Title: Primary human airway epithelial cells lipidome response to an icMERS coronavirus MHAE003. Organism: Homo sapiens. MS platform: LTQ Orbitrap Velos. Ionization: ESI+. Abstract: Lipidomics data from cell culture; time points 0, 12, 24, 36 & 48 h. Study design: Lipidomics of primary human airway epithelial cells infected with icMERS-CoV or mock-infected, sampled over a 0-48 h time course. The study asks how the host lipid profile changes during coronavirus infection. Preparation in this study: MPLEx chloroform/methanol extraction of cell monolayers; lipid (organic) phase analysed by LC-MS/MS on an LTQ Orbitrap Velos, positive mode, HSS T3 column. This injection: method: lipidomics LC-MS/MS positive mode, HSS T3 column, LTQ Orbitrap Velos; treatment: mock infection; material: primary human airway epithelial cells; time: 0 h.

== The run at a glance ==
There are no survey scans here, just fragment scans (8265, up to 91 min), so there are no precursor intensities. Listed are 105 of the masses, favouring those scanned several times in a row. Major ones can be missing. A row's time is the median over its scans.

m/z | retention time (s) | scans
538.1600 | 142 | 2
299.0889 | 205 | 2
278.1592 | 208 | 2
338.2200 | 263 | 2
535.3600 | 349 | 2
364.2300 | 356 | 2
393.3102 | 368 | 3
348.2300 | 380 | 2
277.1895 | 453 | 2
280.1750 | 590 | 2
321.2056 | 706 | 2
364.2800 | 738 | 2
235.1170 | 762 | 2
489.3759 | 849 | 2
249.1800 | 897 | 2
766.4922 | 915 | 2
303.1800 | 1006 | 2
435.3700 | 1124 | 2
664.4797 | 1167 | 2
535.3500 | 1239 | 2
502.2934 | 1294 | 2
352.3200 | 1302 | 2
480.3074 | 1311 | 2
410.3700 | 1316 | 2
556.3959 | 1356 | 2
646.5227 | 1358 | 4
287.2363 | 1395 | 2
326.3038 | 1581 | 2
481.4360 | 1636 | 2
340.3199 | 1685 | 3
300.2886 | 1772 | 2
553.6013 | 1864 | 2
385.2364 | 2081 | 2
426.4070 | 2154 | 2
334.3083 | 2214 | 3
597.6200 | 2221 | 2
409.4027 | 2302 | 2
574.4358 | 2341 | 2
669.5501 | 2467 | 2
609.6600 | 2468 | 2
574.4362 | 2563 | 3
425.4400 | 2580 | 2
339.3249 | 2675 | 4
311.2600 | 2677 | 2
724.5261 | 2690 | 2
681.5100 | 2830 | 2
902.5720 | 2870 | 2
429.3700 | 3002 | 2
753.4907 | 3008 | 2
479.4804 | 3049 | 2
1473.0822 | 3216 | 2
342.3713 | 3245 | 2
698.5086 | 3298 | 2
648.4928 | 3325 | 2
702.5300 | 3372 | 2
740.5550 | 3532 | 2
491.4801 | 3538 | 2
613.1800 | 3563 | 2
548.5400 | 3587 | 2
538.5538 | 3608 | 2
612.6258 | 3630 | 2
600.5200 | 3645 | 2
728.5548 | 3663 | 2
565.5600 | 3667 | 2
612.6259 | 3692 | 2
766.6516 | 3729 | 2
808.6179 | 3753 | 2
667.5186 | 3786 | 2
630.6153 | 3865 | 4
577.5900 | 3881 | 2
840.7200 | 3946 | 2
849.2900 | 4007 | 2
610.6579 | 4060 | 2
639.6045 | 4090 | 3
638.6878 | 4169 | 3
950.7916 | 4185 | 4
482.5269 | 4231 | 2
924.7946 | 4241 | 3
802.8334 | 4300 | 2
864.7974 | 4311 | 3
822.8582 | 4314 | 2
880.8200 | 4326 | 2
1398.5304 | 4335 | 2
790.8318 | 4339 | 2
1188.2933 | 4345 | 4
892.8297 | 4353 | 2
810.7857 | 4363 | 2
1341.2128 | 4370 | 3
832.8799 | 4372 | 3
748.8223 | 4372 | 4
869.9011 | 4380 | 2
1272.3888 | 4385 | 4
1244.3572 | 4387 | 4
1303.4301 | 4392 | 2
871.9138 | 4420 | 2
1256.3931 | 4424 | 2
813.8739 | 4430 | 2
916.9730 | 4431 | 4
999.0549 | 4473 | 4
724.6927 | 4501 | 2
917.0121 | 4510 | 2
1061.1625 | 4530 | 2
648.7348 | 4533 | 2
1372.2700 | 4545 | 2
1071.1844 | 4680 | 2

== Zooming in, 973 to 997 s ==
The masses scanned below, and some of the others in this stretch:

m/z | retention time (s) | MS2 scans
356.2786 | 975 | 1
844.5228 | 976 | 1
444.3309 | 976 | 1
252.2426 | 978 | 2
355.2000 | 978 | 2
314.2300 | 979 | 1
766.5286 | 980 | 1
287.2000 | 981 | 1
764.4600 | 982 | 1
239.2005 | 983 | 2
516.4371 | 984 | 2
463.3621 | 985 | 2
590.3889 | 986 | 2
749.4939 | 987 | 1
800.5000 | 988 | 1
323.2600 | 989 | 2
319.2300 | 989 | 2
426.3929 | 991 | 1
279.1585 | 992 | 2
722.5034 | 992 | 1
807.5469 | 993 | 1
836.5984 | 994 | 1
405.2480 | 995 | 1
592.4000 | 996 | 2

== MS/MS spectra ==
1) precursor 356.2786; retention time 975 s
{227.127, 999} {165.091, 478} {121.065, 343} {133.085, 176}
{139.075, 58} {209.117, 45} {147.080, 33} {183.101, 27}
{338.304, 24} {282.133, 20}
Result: [M+NH4]+ of C20H34O4; best candidate, uncertain: CC(C)(C)CC(C)(C)c1ccc(OCCOCCOCCO)cc1. Likely class: Benzene and substituted derivatives.
Fragment ions: 121.065 = C8H9O+ | 139.075 = C8H11O2+ | 165.091 = C10H13O2+ | 227.127 = C12H19O4+
Structure candidates for C20H34O4 [M+NH4]+, most likely first: CC(C)(C)CC(C)(C)c1ccc(OCCOCCOCCO)cc1 0.65 | CCCCCC(C)(C)c1ccc(OCCOCCOCCO)cc1 0.06 | other 0.29

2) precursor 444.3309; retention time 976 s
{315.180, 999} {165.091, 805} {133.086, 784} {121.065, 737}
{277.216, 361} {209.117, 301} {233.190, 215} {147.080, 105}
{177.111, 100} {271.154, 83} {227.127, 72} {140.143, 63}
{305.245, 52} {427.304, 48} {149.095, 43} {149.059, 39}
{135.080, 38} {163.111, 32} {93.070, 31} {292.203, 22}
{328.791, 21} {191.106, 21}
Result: Likely CC(C)(C)CC(C)(C)c1ccc(OCCOCCOCCOCCOCCO)cc1 (C24H42O6, [M+NH4]+). Likely class: Benzene and substituted derivatives.
Fragment ions: 121.065 = C8H9O+ | 147.080 = C10H11O+ | 149.095 = C10H13O+ | 165.091 = C10H13O2+ | 209.117 = C12H17O3+ | 227.127 = C12H19O4+ | 233.190 = C16H25O+ | 271.154 = C14H23O5+ | 315.180 = C16H27O6+ | 427.304 = C24H43O6+ loss of NH3
Structure candidates for C24H42O6 [M+NH4]+, most likely first: CC(C)(C)CC(C)(C)c1ccc(OCCOCCOCCOCCOCCO)cc1 0.71 | CCCCCC(C)(C)c1ccc(OCCOCCOCCOCCOCCO)cc1 0.04 | other 0.25

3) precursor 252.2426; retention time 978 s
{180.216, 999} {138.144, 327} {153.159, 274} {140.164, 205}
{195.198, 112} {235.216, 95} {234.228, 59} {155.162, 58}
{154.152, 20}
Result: Composition C15H30N3+; not identified further. This scan alone may not settle the call. Some main peaks are unassigned, so the spectrum may be mixed.

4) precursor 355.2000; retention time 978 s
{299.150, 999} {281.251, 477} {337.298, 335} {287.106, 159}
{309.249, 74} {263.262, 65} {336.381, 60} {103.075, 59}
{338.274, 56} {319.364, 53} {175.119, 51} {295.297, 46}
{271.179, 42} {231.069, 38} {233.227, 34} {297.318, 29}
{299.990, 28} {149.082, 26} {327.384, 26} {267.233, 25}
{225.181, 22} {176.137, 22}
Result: Ion formula probably C21H27N2O3+.
Fragment ions: 103.075 = C5H11O2+ | 271.179 = C17H23N2O+ loss of C4H4O2 | 299.150 = C18H21NO3+•

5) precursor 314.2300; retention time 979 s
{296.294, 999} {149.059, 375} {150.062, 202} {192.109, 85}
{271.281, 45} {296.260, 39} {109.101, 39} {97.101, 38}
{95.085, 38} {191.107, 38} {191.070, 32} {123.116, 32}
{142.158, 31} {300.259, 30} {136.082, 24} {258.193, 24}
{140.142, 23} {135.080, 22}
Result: Ion formula probably C17H32NO4+. The call may need more than this one scan.

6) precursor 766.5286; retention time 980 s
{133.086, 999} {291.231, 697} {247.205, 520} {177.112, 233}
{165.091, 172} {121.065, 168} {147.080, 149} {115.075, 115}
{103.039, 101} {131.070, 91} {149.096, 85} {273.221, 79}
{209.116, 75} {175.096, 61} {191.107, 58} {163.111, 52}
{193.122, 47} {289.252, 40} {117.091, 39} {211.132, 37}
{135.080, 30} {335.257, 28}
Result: [M+NH4]+ of C39H72O13; a weak lead is CCCCCCCCCc1ccc(OCCOCCOCCOCCOCCOCCOCCOCCOCCOCCOCCOCCO)cc1 or something close to it. Likely class: Phenol ethers.
Fragment ions: 103.039 = C4H7O3+ | 115.075 = C6H11O2+ | 121.065 = C8H9O+ | 131.070 = C6H11O3+ | 133.086 = C6H13O3+ | 147.080 = C10H11O+ | 149.096 = C10H13O+ | 163.111 = C11H15O+ | 165.091 = C10H13O2+ | 175.096 = C8H15O4+ | 177.112 = C8H17O4+ | 191.107 = C12H15O2+ | 193.122 = C12H17O2+ | 209.116 = C12H17O3+ | 247.205 = C17H27O+ | 273.221 = C19H29O+ | 289.252 = C20H33O+ | 291.231 = C19H31O2+
Structure candidates for C39H72O13 [M+NH4]+, most likely first: CCCCCCCCCc1ccc(OCCOCCOCCOCCOCCOCCOCCOCCOCCOCCOCCOCCO)cc1 0.36 | CCC(C)CCC(CC)c1ccc(OCCOCCOCCOCCOCCOCCOCCOCCOCCOCCOCCOCCO)cc1 0.04 | CCCCCCC(C)(C)c1ccc(OCCOCCOCCOCCOCCOCCOCCOCCOCCOCCOCCOCCO)cc1 0.03 | other 0.57

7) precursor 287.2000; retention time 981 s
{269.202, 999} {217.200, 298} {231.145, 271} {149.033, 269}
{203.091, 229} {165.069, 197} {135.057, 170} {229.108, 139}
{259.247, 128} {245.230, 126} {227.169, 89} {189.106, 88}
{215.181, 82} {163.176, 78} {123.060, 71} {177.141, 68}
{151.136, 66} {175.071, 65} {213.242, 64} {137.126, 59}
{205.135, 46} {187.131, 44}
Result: Ion formula probably C19H27O2+. This scan alone may not settle the call. Some main peaks are unassigned, so the spectrum may be mixed.

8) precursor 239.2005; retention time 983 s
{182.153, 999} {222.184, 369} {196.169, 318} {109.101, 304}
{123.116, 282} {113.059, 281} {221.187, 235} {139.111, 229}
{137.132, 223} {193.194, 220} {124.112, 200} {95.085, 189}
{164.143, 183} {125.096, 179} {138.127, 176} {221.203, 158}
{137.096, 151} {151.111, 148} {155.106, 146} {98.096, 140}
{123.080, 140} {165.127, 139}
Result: Likely formula C15H26O2 ([M+H]+, ion C15H27O2+).

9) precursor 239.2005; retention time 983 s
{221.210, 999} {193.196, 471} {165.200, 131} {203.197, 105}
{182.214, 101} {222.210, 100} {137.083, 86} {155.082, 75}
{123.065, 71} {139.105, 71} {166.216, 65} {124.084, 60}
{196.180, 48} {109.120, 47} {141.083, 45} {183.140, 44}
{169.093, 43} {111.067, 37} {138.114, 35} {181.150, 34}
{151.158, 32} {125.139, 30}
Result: Ion formula probably C15H27O2+. This scan alone may not settle the call. Some main peaks are unassigned, so the spectrum may be mixed.

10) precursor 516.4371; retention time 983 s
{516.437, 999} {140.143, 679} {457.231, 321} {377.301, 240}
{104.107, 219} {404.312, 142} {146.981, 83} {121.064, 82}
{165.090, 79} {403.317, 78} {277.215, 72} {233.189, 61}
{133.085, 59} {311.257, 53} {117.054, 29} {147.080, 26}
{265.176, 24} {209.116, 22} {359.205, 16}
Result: Small ions: 140.143 C9H18N+, 104.107 C5H14NO+. Commonly read as 104.107 (choline), though other structures fit.

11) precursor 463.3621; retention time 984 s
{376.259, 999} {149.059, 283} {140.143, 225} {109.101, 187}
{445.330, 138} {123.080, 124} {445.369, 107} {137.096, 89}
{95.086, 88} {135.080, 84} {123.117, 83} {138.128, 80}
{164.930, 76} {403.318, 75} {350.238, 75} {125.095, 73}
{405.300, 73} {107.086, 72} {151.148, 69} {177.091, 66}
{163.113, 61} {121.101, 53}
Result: Small ions: 151.148 C11H19+, 140.143 C9H18N+, 138.128 C9H16N+, 135.080 C9H11O+, 123.117 C9H15+, 121.101 C9H13+, 109.101 C8H13+, 107.086 C8H11+, 95.086 C7H11+. Tentative formulas, best first: C26H47N4O3+, score 0.14.

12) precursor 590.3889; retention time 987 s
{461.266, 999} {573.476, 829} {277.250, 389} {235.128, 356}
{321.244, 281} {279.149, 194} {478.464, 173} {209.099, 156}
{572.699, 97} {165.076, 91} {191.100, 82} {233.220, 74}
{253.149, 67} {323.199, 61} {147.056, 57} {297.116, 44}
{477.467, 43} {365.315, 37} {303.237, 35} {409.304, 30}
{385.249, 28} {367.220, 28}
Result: Composition C30H56NO10+; not identified further. This scan alone may not settle the call.

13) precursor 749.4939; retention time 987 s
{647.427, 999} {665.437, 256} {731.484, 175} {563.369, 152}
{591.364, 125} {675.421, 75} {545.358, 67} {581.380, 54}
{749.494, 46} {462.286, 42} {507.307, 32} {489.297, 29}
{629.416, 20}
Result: Precursor loses H2O to 731.484. Tentative formulas, best first: C46H69O8+, score 0.77; C41H69N2O10+, score 0.13. The first would be C46H68O8 as [M+H]+. Under C46H69O8+: assigned ions: 731.484 C46H67O7+, 675.421 C42H59O7+, 665.437 C41H61O7+, 647.427 C41H59O6+, 591.364 C37H51O6+, 581.380 C36H53O6+, 563.369 C36H51O5+, 545.358 C36H49O4+.

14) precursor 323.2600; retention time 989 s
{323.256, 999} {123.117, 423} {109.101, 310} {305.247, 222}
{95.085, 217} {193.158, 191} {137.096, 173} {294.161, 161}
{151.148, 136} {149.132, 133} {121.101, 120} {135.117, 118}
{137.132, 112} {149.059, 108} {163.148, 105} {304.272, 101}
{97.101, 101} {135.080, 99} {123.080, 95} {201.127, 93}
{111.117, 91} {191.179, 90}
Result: Small ions: 123.117 C9H15+, 123.080 C8H11O+, 121.101 C9H13+, 111.117 C8H15+, 109.101 C8H13+, 97.101 C7H13+, 95.085 C7H11+.

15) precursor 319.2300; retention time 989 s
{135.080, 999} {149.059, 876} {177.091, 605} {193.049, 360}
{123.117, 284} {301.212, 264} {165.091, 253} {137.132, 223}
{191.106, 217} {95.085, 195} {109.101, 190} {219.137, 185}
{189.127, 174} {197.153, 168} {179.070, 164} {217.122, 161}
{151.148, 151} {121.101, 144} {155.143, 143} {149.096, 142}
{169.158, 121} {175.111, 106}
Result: Small ions: 109.101 C8H13+, 95.085 C7H11+.

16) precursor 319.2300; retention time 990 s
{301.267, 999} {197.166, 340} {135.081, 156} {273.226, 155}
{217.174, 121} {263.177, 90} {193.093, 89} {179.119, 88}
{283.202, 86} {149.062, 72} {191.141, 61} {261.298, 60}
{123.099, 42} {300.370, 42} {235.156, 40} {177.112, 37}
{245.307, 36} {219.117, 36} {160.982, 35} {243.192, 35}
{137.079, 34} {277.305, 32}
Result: Precursor loses CH2O2 to 273.226.

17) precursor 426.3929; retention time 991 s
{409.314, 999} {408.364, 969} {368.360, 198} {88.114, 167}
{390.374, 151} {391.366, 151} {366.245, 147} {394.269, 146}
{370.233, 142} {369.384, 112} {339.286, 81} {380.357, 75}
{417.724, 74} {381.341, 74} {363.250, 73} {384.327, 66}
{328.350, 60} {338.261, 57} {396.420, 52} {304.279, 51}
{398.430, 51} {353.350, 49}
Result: Ion formula probably C26H52NO3+. This scan alone may not settle the call. Some main peaks are unassigned, so the spectrum may be mixed.

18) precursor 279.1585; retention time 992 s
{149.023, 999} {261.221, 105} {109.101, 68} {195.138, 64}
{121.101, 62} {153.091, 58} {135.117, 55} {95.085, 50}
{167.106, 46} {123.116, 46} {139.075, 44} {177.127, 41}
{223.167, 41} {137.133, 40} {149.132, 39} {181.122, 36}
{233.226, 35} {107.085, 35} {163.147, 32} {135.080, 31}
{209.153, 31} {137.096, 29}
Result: Likely formula C16H22O4 ([M+H]+, ion C16H23O4+). Likely class: Benzene and substituted derivatives.
Fragment ions: 95.085 = C7H11+ | 109.101 = C8H13+ | 121.101 = C9H13+ | 123.116 = C9H15+ | 135.117 = C10H15+ | 137.133 = C10H17+ | 139.075 = C8H11O2+ | 149.023 = C8H5O3+ | 153.091 = C9H13O2+ | 167.106 = C10H15O2+ | 177.127 = C12H17O+ | 195.138 = C12H19O2+ loss of C4H4O2
Structure candidates for C16H22O4 [M+H]+, most likely first: Dibutyl phthalate, CCCCOC(=O)c1ccccc1C(=O)OCCCC 0.17 | Diisobutyl phthalate, CC(C)COC(=O)c1ccccc1C(=O)OCC(C)C 0.08 | MEHP, CCCCC(CC)COC(=O)c1ccccc1C(=O)O 0.08 | Octyl hydrogen phthalate, CCCCCCCCOC(=O)c1ccccc1C(=O)O 0.05 | other 0.62

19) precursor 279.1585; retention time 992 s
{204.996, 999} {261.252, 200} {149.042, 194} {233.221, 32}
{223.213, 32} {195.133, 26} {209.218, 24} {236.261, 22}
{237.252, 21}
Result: Composition C16H23O4+; not identified further. This scan alone may not settle the call. Some main peaks are unassigned, so the spectrum may be mixed.

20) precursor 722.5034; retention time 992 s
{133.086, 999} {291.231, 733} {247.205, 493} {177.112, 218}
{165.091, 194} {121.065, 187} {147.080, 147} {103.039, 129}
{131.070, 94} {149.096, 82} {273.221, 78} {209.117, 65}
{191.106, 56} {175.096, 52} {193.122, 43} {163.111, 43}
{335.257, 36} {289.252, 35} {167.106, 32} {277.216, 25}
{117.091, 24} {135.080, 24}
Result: [M+NH4]+ of C37H68O12; a weak lead is CCCCCCCCCc1ccc(OCCOCCOCCOCCOCCOCCOCCOCCOCCOCCOCCO)cc1 or something close to it. Likely class: Phenol ethers.
Fragment ions: 103.039 = C4H7O3+ | 121.065 = C8H9O+ | 131.070 = C6H11O3+ | 133.086 = C6H13O3+ | 147.080 = C10H11O+ | 149.096 = C10H13O+ | 163.111 = C11H15O+ | 165.091 = C10H13O2+ | 175.096 = C8H15O4+ | 177.112 = C8H17O4+ | 191.106 = C12H15O2+ | 193.122 = C12H17O2+ | 209.117 = C12H17O3+ | 247.205 = C17H27O+ | 273.221 = C19H29O+ | 291.231 = C19H31O2+
Structure candidates for C37H68O12 [M+NH4]+, most likely first: CCCCCCCCCc1ccc(OCCOCCOCCOCCOCCOCCOCCOCCOCCOCCOCCO)cc1 0.39 | CCCCCCC(C)(C)c1ccc(OCCOCCOCCOCCOCCOCCOCCOCCOCCOCCOCCO)cc1 0.05 | CCC(C)CCC(CC)c1ccc(OCCOCCOCCOCCOCCOCCOCCOCCOCCOCCOCCO)cc1 0.05 | CCCCCC(C)(CC)c1ccc(OCCOCCOCCOCCOCCOCCOCCOCCOCCOCCOCCO)cc1 0.04 | other 0.47

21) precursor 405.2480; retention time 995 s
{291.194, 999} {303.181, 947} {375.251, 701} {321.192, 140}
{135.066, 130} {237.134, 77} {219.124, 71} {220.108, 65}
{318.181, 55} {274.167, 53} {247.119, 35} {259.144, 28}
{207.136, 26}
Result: Tentative formulas, best first: C21H33N4O4+, score 0.08.

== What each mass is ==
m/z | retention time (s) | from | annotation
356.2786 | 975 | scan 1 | tentatively CC(C)(C)CC(C)(C)c1ccc(OCCOCCOCCO)cc1, C20H34O4 [M+NH4]+, usually a lab contaminant
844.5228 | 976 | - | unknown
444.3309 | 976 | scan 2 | likely CC(C)(C)CC(C)(C)c1ccc(OCCOCCOCCOCCOCCO)cc1, C24H42O6 [M+NH4]+, usually a lab contaminant
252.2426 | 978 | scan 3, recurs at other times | probably C15H30N3+ (the spectrum may be mixed) (perhaps background, or a peak's tail)
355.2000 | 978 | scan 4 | tentatively C21H27N2O3+
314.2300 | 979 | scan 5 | tentatively C17H32NO4+
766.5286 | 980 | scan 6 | tentatively CCCCCCCCCc1ccc(OCCOCCOCCOCCOCCOCCOCCOCCOCCOCCOCCOCCO)cc1 or an isomer, C39H72O13 [M+NH4]+, usually a lab contaminant
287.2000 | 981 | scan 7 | tentatively C19H27O2+ (the spectrum may be mixed)
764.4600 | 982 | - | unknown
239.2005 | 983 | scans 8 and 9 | probably C15H26O2 [M+H]+
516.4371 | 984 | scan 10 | unknown
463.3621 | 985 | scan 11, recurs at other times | unknown (perhaps background, or a peak's tail)
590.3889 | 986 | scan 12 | probably C30H56NO10+
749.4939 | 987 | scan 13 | unknown
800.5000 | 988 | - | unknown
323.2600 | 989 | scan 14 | unknown
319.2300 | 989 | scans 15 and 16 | unknown
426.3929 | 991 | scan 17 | tentatively C26H52NO3+ (the spectrum may be mixed)
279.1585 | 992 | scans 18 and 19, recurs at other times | probably C16H22O4 [M+H]+ (perhaps background, or a peak's tail)
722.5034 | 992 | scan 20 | tentatively CCCCCCCCCc1ccc(OCCOCCOCCOCCOCCOCCOCCOCCOCCOCCOCCO)cc1 or an isomer, C37H68O12 [M+NH4]+, usually a lab contaminant
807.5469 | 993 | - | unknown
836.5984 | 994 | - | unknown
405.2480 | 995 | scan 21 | unknown
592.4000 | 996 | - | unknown